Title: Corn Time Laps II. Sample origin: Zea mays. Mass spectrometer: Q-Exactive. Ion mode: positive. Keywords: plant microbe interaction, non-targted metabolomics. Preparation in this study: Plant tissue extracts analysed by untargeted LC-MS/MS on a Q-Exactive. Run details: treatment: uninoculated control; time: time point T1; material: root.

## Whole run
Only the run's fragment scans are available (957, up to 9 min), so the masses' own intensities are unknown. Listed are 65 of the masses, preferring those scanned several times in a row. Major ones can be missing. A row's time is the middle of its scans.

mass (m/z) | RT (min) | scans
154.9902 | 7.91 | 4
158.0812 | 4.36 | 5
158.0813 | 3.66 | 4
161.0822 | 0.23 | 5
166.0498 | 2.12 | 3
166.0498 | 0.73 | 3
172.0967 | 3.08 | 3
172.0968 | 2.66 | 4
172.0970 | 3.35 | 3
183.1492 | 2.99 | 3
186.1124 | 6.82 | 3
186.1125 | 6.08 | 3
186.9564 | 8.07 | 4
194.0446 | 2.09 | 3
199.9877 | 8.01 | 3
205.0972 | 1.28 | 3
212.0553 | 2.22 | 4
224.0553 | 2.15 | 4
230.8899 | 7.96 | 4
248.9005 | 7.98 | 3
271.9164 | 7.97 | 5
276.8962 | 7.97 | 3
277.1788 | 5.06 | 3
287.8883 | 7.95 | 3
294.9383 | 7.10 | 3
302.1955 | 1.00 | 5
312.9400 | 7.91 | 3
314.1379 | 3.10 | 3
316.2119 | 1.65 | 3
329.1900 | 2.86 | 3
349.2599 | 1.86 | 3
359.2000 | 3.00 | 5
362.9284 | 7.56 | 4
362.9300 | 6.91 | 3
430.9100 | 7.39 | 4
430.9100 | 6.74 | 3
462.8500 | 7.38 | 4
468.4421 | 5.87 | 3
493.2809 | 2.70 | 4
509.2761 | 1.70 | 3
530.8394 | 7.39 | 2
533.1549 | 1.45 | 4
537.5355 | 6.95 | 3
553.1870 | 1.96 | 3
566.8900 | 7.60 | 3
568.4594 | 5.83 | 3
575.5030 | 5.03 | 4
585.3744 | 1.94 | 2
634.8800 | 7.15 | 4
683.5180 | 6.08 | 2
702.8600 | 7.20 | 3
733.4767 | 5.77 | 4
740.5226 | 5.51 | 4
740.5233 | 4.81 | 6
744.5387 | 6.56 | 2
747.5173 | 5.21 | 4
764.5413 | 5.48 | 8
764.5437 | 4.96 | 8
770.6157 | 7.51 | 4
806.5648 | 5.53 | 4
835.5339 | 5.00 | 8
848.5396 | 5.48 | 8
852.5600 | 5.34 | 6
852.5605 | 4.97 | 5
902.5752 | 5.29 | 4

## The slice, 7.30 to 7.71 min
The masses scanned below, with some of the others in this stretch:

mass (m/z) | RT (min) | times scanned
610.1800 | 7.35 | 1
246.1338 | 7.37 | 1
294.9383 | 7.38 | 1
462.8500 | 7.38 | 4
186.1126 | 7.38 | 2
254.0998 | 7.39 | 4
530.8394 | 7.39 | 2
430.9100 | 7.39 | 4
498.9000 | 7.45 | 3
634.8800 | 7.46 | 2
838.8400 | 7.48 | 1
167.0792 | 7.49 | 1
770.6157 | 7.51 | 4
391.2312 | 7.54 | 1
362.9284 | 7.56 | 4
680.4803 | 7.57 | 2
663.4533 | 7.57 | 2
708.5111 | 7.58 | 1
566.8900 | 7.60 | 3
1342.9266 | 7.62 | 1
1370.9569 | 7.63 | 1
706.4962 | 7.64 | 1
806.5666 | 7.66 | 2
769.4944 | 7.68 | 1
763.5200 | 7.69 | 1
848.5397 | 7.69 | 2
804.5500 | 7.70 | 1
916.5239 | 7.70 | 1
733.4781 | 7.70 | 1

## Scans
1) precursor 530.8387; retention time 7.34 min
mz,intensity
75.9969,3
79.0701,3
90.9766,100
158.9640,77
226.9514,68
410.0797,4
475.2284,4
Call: Likely salt cluster ion: C5H9O12Cl2Na7K+.

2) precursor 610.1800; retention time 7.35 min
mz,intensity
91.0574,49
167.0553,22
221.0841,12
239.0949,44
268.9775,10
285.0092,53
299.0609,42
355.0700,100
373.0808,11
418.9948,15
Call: Reads as siloxane background ion.

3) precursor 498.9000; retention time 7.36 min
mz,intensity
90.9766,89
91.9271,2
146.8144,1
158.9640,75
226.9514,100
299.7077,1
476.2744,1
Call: Reads as salt cluster ion.

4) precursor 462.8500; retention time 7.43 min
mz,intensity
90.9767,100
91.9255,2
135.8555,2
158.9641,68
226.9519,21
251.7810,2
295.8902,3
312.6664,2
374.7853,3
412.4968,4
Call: Likely salt cluster ion: C4H8O10Cl2Na6K+.

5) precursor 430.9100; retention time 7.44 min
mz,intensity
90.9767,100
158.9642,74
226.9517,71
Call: Reads as salt cluster ion.

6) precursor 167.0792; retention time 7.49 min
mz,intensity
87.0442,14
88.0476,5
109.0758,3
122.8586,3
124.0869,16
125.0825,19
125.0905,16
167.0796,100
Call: Fragments with one fitting formula: 125.0825 C5H9N4+, 87.0442 C4H7O2+.

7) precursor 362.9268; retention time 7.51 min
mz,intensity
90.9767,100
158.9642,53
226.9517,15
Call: Reads as salt cluster ion.

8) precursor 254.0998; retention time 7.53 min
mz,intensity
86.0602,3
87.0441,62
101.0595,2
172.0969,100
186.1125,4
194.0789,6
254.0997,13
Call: [M+Na]+ of C10H17NO5; best candidate, uncertain: 2-[acetyl(2-acetyloxyethyl)amino]ethyl acetate, CC(=O)OCCN(CCOC(C)=O)C(C)=O. Class: Carboxylic acids and derivatives.
Possible structures for C10H17NO5 [M+Na]+ (probability): 2-[acetyl(2-acetyloxyethyl)amino]ethyl acetate, CC(=O)OCCN(CCOC(C)=O)C(C)=O 0.65; not listed 0.35
Annotated peaks: m/z 87.0441 C4H7O2+; m/z 172.0969 C8H14NO3+ (C2H3NaO2 lost); m/z 186.1125 C9H16NO3+ (CHNaO2 lost); m/z 194.0789 C8H13NNaO3+ (C2H4O2 lost); m/z 254.0997 C10H17NNaO5+ precursor

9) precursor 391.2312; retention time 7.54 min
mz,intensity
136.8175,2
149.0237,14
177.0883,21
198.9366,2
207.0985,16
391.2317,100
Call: [M+H]+ of C15H30N6O6, probably Hexa(methoxymethyl)melamine, COCN(COC)c1nc(N(COC)COC)nc(N(COC)COC)n1. Class: Organonitrogen compounds.
Possible structures for C15H30N6O6 [M+H]+ (probability): Hexa(methoxymethyl)melamine, COCN(COC)c1nc(N(COC)COC)nc(N(COC)COC)n1 0.78; not listed 0.22
Annotated peaks: m/z 149.0237 C8H5O3+; m/z 177.0883 C7H9N6+; m/z 391.2317 C15H31N6O6+ precursor

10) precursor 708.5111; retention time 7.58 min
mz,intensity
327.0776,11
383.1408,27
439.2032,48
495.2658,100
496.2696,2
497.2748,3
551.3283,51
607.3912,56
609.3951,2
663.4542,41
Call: Precursor loses C2H7N to 663.4542. Candidate ion formulas, none certain: C44H71NO4P+, score 0.16.

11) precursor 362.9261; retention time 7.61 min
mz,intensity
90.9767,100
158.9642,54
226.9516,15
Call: Reads as salt cluster ion.

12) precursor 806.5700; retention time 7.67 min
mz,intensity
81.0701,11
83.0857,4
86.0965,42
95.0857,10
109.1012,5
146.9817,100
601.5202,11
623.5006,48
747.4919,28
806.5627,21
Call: Likely formula C44H82NO8P ([M+Na]+, ion C44H82NNaO8P+). Class: Glycerophospholipids.
Annotated peaks: m/z 81.0701 C6H9+; m/z 83.0857 C6H11+; m/z 86.0965 C5H12N+; m/z 95.0857 C7H11+; m/z 109.1012 C8H13+; m/z 146.9817 C2H5NaO4P+; m/z 601.5202 C39H69O4+; m/z 747.4919 C41H73NaO8P+ (C3H9N lost); m/z 806.5627 C44H82NNaO8P+ precursor

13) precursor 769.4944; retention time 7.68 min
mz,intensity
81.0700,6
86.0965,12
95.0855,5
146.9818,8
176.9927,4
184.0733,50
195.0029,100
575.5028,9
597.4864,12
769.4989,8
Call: Fragments with one fitting formula: 95.0855 C7H11+, 86.0965 C5H12N+, 81.0700 C6H9+.

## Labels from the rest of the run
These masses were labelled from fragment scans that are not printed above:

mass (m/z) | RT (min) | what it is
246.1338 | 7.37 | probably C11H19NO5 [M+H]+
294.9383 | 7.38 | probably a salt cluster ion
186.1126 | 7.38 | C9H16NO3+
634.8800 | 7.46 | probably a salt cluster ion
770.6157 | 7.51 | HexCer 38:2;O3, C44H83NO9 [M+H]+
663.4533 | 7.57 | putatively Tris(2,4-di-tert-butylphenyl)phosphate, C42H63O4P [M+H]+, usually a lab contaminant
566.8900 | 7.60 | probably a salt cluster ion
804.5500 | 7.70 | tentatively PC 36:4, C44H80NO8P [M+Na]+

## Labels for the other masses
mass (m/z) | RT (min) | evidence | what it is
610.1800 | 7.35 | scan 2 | probably a siloxane background ion
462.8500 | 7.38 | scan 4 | probably a salt cluster ion
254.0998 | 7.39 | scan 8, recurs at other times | tentatively 2-[acetyl(2-acetyloxyethyl)amino]ethyl acetate, C10H17NO5 [M+Na]+, usually a lab contaminant (perhaps background, or a peak's tail)
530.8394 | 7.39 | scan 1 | probably a salt cluster ion
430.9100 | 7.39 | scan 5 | probably a salt cluster ion
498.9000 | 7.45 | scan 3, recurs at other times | probably a salt cluster ion (perhaps background, or a peak's tail)
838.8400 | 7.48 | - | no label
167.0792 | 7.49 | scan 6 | no label
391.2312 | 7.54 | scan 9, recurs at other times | likely Hexa(methoxymethyl)melamine, C15H30N6O6 [M+H]+, usually a lab contaminant (perhaps background, or a peak's tail)
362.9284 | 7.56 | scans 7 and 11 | probably a salt cluster ion
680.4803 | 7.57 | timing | probably [M+NH4]+ of the molecule that gives 663.4533 (putatively Tris(2,4-di-tert-butylphenyl)phosphate), usually a lab contaminant
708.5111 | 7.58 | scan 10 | no label
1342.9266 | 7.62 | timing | probably [2M+NH4]+ of the molecule that gives 663.4533 (putatively Tris(2,4-di-tert-butylphenyl)phosphate), usually a lab contaminant
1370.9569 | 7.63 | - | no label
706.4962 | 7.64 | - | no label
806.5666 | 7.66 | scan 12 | probably C44H82NO8P [M+Na]+
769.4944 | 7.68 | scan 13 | no label
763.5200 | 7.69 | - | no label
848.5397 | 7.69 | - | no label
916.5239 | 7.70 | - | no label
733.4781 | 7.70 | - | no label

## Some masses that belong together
- At 7.57 min, 3 masses probably come from one molecule, putatively Tris(2,4-di-tert-butylphenyl)phosphate (C42H63O4P), usually a lab contaminant: 663.4533 [M+H]+, 680.4803 [M+NH4]+ and 1342.9266 [2M+NH4]+.